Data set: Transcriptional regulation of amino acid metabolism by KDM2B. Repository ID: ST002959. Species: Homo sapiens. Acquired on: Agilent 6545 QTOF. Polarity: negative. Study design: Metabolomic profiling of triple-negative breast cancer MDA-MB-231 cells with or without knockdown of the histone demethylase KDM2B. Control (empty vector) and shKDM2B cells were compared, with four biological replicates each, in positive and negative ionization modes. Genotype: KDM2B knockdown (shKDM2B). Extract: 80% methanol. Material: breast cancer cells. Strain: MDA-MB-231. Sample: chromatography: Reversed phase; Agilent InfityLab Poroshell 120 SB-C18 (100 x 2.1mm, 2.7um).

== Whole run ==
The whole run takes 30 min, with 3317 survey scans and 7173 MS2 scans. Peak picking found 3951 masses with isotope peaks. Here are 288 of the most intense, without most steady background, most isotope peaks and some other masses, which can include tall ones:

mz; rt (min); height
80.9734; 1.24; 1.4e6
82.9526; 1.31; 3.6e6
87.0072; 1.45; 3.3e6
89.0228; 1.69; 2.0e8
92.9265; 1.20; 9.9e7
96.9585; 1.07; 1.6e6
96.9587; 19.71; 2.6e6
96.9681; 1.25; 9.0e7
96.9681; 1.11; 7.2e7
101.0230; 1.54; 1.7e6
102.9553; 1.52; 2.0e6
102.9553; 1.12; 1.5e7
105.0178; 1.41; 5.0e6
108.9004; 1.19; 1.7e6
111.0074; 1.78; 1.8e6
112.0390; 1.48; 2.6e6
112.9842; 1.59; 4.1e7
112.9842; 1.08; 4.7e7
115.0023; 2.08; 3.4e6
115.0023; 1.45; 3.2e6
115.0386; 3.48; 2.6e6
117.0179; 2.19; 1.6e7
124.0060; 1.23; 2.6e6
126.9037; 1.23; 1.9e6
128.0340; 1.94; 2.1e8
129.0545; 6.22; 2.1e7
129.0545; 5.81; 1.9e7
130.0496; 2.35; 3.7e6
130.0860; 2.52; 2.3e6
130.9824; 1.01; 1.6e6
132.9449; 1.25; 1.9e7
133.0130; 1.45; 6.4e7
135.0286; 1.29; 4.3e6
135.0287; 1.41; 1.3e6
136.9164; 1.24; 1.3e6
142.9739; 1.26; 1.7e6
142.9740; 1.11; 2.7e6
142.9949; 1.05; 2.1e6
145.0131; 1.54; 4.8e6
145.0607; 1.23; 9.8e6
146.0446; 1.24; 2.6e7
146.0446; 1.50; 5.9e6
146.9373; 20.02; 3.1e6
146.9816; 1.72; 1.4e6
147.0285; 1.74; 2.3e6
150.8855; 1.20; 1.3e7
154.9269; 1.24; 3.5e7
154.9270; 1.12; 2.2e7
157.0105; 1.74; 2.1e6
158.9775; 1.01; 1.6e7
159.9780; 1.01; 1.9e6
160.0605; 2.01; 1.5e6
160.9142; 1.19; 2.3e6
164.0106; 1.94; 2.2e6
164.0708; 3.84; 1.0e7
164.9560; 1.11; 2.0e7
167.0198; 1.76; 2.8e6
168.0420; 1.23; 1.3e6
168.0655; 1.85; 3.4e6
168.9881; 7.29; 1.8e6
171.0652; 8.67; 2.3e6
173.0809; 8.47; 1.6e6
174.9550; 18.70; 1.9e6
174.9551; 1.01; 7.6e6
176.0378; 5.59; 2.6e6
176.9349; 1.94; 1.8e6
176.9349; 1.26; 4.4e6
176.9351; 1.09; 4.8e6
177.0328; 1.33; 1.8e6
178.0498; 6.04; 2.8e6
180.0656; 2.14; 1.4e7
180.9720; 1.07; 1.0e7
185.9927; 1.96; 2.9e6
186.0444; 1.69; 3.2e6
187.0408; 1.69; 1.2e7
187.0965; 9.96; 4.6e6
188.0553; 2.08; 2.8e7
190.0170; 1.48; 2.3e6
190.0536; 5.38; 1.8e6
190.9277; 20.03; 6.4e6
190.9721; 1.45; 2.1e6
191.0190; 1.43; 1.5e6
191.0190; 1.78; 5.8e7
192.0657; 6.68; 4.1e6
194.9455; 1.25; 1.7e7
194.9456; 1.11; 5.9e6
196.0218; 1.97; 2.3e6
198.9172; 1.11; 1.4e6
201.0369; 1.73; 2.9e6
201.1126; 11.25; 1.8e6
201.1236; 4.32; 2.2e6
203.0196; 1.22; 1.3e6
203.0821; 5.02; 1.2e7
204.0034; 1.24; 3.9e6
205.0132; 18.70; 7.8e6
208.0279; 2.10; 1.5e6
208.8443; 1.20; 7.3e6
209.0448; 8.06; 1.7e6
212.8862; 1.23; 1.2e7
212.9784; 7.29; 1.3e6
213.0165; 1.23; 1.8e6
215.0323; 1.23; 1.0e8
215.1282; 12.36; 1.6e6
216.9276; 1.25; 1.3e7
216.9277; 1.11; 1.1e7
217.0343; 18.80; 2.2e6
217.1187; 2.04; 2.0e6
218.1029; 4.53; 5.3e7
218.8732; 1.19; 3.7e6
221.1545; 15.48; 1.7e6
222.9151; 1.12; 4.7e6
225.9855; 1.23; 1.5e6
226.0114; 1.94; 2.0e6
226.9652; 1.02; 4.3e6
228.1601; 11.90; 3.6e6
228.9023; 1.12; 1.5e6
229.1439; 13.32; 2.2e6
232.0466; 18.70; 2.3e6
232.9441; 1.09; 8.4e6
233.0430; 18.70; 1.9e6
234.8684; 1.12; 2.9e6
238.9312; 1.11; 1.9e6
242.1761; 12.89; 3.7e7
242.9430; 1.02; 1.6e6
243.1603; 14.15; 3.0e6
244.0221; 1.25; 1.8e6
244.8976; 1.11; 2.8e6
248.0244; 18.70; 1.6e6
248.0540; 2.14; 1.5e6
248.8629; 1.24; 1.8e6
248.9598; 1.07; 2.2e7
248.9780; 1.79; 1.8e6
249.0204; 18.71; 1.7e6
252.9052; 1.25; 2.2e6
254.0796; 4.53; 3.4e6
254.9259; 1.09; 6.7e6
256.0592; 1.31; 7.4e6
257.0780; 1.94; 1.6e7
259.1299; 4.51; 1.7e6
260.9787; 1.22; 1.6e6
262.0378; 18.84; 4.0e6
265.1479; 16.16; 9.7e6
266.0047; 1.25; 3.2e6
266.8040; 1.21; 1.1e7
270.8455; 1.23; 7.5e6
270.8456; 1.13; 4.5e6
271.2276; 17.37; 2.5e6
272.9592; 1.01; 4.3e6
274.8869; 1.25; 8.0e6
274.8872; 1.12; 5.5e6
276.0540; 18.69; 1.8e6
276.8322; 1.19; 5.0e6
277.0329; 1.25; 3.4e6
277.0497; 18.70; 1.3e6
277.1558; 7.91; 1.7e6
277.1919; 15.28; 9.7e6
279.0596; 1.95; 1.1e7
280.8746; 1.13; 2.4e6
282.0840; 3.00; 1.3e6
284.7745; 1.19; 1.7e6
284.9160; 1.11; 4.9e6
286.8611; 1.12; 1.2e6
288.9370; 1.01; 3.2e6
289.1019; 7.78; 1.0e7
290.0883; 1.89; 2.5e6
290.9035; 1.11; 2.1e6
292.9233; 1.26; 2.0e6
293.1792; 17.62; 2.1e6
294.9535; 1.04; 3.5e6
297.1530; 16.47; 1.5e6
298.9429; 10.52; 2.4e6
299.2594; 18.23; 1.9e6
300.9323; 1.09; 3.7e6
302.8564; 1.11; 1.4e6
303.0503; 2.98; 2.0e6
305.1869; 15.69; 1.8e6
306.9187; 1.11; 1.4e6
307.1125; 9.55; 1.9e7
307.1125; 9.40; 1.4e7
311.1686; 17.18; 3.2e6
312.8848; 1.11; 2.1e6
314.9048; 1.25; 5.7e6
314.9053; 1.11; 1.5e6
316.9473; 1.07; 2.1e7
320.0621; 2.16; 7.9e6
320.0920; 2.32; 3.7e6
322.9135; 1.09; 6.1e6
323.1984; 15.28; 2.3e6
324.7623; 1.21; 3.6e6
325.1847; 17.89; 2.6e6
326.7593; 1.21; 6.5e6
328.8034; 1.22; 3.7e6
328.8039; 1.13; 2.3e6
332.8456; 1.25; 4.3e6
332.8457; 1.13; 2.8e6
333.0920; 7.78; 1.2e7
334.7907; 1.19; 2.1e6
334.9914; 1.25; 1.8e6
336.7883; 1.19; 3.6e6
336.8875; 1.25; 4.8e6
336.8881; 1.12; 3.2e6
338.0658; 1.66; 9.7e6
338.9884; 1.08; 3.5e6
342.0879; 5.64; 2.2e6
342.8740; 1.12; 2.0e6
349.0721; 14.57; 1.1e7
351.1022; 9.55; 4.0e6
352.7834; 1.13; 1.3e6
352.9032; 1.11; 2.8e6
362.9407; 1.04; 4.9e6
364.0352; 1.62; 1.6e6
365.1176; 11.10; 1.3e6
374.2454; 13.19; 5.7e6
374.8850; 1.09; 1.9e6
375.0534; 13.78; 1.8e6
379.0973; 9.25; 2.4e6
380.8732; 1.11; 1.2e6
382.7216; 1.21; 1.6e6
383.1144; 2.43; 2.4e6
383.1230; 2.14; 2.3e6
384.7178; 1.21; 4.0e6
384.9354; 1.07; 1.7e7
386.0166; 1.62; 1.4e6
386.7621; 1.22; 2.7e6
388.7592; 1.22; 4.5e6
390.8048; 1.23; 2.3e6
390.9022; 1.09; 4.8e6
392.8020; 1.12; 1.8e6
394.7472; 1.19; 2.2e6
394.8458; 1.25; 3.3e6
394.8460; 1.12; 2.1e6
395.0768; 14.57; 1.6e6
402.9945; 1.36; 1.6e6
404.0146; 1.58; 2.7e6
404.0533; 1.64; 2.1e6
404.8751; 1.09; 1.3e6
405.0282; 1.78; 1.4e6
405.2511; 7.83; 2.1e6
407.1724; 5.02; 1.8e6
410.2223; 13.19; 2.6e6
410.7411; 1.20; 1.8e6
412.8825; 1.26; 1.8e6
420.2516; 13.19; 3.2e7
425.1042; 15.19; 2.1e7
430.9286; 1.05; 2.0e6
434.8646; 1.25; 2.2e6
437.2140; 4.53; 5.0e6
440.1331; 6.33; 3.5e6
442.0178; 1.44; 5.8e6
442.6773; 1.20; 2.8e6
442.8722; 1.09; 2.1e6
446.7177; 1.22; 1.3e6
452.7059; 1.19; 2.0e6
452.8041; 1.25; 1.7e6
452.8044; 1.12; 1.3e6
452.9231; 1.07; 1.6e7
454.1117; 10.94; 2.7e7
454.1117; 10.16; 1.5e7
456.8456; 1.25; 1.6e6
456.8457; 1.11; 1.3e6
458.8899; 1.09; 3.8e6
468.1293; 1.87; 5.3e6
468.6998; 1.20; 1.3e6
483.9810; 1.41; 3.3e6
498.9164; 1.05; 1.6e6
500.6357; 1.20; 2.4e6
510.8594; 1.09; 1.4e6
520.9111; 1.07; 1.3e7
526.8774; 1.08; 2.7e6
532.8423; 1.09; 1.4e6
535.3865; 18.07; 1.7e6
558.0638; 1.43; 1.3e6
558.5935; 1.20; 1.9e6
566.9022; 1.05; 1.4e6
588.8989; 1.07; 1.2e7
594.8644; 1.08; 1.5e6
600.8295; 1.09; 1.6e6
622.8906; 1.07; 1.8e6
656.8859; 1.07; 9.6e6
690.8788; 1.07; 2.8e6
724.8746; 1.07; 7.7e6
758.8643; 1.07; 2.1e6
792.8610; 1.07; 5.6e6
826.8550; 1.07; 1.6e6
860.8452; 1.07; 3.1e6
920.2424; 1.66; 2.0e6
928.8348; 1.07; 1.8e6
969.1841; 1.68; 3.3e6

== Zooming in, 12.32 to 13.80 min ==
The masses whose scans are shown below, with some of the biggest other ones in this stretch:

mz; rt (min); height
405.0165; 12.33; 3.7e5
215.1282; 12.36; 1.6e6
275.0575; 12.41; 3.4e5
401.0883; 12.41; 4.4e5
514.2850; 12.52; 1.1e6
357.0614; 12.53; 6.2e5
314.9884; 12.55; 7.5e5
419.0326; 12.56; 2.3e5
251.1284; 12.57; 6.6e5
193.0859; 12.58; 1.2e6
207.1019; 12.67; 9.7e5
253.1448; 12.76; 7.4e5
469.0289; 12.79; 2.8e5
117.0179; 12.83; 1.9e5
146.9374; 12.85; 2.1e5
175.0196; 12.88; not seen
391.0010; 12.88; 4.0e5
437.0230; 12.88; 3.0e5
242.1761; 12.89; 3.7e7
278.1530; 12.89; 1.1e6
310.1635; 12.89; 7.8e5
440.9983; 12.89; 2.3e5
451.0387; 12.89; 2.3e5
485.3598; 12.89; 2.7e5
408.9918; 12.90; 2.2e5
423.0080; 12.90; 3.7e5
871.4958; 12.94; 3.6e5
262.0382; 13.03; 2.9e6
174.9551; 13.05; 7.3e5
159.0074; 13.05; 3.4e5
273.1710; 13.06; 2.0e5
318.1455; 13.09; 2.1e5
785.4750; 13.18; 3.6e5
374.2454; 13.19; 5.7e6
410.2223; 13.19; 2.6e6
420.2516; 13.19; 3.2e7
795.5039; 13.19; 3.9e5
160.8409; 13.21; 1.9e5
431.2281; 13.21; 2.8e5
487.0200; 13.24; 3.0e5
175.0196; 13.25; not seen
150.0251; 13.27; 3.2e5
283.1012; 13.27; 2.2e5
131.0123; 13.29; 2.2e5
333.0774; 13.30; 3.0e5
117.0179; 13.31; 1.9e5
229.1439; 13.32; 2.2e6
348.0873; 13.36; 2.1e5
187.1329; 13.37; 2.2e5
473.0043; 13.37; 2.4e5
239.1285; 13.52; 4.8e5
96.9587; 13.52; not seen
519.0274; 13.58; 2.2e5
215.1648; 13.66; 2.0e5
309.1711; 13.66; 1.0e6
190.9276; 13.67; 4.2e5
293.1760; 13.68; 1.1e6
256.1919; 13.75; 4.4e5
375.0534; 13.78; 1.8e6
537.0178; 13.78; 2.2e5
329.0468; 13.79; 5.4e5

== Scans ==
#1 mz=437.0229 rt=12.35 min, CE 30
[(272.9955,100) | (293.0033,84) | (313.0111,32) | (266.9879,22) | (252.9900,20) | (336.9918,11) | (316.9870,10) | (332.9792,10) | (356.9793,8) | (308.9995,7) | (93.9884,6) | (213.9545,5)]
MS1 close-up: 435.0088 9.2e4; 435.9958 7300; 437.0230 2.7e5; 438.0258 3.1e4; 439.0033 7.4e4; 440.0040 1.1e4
Tentative formulas, best first: C16H13N4O7S2- 0.19. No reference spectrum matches.

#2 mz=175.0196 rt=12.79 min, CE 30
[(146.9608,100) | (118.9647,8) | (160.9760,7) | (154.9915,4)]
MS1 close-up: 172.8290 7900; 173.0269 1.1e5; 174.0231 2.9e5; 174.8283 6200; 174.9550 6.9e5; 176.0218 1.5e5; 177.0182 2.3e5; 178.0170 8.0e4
Likely inorganic or metal-containing ion.

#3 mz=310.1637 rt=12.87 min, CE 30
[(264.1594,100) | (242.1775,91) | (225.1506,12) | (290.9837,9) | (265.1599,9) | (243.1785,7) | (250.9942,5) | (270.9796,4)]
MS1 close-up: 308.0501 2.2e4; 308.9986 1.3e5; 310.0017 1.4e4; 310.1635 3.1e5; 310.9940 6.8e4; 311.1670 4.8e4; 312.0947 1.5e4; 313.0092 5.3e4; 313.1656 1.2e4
Composition C14H25NNaO5-; not identified further. This ion alone may not settle the call.

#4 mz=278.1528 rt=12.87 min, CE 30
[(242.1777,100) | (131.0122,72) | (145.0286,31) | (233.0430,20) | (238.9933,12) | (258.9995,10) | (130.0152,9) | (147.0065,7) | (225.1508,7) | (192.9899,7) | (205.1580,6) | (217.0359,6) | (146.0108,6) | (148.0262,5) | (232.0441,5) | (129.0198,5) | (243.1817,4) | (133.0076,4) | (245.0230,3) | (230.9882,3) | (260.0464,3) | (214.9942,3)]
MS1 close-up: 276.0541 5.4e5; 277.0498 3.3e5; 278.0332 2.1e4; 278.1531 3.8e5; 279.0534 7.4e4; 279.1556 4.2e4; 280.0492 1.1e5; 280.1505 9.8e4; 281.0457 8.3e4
Composition C13H25ClNO3-; not identified further. This ion alone may not settle the call.

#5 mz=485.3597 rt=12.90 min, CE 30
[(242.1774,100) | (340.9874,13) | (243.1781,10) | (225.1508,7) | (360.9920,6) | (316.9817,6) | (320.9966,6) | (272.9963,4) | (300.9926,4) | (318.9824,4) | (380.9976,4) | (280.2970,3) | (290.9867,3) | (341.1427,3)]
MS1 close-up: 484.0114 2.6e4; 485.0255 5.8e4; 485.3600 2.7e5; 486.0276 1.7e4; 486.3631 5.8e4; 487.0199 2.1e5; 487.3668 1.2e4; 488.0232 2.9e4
Elutes with scan 4, and together they fit one molecule, C13H25NO3, as [M+Cl]- there and [2M-H]- here. So this ion is probably C26H49N2O6-.
Peak assignments: m/z 242.1774 C16H22N2-•

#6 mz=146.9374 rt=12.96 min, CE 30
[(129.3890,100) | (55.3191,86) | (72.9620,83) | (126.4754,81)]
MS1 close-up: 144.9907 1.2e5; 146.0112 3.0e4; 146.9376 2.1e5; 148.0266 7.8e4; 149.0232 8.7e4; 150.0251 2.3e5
Likely inorganic or metal-containing ion. A better scan would help confirm this.

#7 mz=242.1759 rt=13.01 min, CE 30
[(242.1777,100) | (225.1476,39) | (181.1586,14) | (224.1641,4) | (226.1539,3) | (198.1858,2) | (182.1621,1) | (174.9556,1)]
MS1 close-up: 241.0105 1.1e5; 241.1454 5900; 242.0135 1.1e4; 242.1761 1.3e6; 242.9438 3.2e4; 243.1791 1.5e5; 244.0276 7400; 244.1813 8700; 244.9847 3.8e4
Comes out with scan 4, and the two masses fit one molecule, C13H25NO3, as [M+Cl]- there and [M-H]- here. Without that clue: Neutral losses: NH3 to 225.1476. Tentative formulas, best first: C13H24NO3- 0.95. If right, neutral C13H25NO3, [M-H]-. If C13H24NO3-: assigned ions: 225.1476 C13H21O3-, 224.1641 C13H22NO2-, 181.1586 C12H21O-. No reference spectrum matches.

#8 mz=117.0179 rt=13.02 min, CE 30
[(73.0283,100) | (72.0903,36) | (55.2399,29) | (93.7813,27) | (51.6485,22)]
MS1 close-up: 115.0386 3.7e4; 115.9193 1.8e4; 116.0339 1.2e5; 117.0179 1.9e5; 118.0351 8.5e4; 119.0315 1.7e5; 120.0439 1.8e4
Likely inorganic or metal-containing ion. A better scan would help confirm this.

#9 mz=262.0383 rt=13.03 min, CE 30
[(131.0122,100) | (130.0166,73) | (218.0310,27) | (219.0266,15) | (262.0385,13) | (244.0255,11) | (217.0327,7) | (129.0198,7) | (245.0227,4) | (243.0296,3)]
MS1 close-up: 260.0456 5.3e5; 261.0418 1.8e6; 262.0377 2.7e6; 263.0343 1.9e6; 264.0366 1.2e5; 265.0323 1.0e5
Likely metal adduct ion.

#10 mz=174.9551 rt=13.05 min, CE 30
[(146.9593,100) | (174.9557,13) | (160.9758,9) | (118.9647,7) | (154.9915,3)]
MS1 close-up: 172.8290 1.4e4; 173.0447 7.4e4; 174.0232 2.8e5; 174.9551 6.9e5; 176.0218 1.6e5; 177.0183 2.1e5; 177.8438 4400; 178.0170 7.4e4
Probably not a sample metabolite as such: calcium adduct ion, CaC3H3O6-. A better scan would help confirm this.

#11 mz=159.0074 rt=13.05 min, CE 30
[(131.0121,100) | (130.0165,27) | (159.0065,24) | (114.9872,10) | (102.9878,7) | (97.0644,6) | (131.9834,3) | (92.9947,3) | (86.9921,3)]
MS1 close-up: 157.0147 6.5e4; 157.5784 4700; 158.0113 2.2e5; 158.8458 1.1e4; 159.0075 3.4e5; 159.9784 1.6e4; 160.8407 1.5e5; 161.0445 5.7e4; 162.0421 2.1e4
Ion C9H3O3-, likely [M-H]- of C9H4O3; structure open.

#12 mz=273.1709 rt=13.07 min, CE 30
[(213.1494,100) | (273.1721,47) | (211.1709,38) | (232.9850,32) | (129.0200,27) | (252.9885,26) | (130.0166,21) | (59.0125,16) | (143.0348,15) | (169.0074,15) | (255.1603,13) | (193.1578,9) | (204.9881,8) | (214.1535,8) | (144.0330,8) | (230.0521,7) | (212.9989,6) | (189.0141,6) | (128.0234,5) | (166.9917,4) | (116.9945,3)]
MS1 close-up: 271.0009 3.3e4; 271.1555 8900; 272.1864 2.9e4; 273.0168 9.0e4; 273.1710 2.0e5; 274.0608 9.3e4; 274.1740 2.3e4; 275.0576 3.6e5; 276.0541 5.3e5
Composition C14H25O5-; not identified further.

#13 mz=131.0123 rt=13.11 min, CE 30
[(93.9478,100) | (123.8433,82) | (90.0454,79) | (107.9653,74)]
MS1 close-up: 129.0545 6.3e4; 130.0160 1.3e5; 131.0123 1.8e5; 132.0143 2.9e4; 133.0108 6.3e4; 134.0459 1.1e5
Likely inorganic or metal-containing ion.

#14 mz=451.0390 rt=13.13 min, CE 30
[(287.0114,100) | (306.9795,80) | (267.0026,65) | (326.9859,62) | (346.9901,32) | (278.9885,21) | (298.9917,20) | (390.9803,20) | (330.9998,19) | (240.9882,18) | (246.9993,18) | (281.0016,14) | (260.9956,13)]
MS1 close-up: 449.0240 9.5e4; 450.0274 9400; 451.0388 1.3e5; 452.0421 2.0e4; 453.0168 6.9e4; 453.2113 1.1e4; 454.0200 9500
Tentative formulas, best first: C17H15N4O7S2- 0.18. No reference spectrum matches.

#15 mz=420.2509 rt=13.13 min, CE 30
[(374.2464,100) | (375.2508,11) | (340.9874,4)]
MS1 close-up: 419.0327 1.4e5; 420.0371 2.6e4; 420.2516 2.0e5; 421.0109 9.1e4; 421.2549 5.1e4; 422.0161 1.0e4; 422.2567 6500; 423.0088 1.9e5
Composition C22H34N3O5-; not identified further. A better scan would help confirm this.

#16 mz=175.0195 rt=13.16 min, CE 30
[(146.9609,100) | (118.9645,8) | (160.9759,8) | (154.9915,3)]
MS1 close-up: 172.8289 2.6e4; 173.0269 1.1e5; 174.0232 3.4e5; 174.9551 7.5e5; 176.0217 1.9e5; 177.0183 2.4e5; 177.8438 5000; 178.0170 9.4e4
Likely inorganic or metal-containing ion.

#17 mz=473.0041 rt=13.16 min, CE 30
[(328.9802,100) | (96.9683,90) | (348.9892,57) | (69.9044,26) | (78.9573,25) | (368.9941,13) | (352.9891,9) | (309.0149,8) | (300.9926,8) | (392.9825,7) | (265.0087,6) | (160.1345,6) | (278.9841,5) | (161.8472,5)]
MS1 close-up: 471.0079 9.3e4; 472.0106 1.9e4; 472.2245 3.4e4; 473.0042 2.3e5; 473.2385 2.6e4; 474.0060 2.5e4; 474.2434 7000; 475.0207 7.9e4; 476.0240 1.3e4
Likely inorganic or metal-containing ion.

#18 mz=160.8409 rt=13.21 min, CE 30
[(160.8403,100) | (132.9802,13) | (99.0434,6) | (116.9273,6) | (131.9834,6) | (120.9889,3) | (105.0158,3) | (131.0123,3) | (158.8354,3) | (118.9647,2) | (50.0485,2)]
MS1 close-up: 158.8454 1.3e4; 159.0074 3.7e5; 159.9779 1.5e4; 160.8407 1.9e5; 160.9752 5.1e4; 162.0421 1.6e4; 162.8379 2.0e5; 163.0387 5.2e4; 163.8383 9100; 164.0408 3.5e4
Likely inorganic or metal-containing ion. A better scan would help confirm this.

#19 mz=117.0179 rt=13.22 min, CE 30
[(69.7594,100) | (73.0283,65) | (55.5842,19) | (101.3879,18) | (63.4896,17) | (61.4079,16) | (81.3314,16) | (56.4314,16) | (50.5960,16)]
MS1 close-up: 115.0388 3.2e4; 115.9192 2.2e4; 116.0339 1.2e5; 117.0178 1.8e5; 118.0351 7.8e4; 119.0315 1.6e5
Likely inorganic or metal-containing ion. A better scan would help confirm this.

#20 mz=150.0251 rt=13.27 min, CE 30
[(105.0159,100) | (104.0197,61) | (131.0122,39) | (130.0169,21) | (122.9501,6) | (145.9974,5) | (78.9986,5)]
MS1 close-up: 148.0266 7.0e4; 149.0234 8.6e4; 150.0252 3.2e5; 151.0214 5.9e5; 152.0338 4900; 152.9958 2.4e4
Neutral losses: HF to 130.0169, CH2O2 to 104.0197. Formula: undetermined. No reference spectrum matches.

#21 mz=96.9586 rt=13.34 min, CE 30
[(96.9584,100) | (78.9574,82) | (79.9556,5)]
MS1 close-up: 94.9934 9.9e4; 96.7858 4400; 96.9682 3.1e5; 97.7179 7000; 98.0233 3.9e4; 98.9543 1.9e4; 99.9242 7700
Likely inorganic or metal-containing ion.

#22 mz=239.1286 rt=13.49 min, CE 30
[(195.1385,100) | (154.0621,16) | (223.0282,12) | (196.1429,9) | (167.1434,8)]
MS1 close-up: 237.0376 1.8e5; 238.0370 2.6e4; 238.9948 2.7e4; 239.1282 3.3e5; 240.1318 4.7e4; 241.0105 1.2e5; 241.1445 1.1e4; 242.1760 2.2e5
Composition C13H19O4-; not identified further. A better scan would help confirm this.

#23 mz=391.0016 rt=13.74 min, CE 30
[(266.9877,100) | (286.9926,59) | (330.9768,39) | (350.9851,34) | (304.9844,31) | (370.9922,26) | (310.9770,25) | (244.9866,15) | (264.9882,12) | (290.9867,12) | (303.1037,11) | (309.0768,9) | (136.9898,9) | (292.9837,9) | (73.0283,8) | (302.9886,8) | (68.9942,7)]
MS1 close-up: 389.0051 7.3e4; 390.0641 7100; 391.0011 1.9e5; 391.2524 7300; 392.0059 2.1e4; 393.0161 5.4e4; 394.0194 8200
Neutral losses: HF to 370.9922, C2H4O2 to 330.9768. Formula: undetermined. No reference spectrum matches.

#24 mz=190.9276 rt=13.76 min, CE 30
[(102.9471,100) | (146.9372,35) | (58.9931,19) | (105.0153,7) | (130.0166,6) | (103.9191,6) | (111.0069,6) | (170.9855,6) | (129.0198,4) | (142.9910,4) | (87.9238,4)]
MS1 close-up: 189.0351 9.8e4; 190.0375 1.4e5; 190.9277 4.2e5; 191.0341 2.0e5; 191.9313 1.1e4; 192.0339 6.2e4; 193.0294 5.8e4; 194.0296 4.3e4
Likely inorganic or metal-containing ion.

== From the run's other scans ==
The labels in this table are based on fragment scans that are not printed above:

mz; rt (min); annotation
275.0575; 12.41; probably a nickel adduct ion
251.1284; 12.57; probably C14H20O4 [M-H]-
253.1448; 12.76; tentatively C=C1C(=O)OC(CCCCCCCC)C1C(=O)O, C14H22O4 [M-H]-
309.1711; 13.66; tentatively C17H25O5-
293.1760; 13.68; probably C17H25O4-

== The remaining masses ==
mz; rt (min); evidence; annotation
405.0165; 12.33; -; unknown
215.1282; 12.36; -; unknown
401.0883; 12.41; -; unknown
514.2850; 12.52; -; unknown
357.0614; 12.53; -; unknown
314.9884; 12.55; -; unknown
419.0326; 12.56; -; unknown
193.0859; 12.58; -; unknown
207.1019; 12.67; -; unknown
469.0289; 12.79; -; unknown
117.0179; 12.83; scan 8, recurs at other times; probably an inorganic or metal-containing ion (perhaps background, or a peak's tail)
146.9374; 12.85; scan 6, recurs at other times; probably an inorganic or metal-containing ion (perhaps background, or a peak's tail)
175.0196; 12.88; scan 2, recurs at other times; probably an inorganic or metal-containing ion (not in the survey scan, so doubtful) (perhaps background, or a peak's tail)
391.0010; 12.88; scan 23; unknown
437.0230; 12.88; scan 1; unknown
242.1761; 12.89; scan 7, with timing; probably [M-H]- of the molecule that gives 278.1530 (C13H25NO3)
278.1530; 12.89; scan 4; probably C13H25ClNO3-, which with 242.1761, 310.1635 and 485.3598 fits [M+Cl]- of C13H25NO3
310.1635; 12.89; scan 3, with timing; probably [M-H+HCOONa]- of the molecule that gives 278.1530 (C13H25NO3)
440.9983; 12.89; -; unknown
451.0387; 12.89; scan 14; unknown
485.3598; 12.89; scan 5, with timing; probably [2M-H]- of the molecule that gives 278.1530 (C13H25NO3)
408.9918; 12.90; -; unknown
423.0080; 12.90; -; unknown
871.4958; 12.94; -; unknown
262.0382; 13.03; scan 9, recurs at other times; probably a metal adduct ion (perhaps background, or a peak's tail)
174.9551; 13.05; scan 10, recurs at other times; probably a calcium adduct ion (perhaps background, or a peak's tail)
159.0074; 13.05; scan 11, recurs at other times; probably C9H4O3 [M-H]- (perhaps background, or a peak's tail)
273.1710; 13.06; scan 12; probably C14H25O5-
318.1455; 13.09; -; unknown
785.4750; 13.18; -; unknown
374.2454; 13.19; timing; probably [M-H]- of the molecule that gives 420.2516 (C21H33N3O3)
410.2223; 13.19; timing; probably [M+Cl]- of the molecule that gives 420.2516 (C21H33N3O3)
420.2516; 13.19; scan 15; probably C22H34N3O5-, which with 374.2454 and 410.2223 fits [M+HCOO]- of C21H33N3O3
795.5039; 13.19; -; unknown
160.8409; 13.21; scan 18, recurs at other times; probably an inorganic or metal-containing ion (perhaps background, or a peak's tail)
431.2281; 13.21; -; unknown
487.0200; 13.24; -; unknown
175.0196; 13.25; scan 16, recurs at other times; probably an inorganic or metal-containing ion (not in the survey scan, so doubtful) (perhaps background, or a peak's tail)
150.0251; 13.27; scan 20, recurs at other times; unknown (perhaps background, or a peak's tail)
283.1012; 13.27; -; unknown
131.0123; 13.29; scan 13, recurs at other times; probably an inorganic or metal-containing ion (perhaps background, or a peak's tail)
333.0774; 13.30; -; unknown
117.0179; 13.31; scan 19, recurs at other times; probably an inorganic or metal-containing ion (perhaps background, or a peak's tail)
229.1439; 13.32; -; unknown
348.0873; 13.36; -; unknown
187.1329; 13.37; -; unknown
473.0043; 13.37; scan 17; probably an inorganic or metal-containing ion
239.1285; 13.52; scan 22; probably C13H19O4-
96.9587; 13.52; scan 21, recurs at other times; probably an inorganic or metal-containing ion (not in the survey scan, so doubtful) (perhaps background, or a peak's tail)
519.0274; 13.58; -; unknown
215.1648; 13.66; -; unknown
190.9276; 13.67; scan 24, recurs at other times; probably an inorganic or metal-containing ion (perhaps background, or a peak's tail)
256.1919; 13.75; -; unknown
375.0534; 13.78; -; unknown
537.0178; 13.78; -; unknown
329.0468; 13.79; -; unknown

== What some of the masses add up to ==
- At 12.89 min, 4 masses probably come from one molecule, C13H25NO3: 278.1530 [M+Cl]-, 242.1761 [M-H]-, 310.1635 [M-H+HCOONa]- and 485.3598 [2M-H]-.
- At 13.19 min, 3 masses probably come from one molecule, C21H33N3O3: 420.2516 [M+HCOO]-, 374.2454 [M-H]- and 410.2223 [M+Cl]-.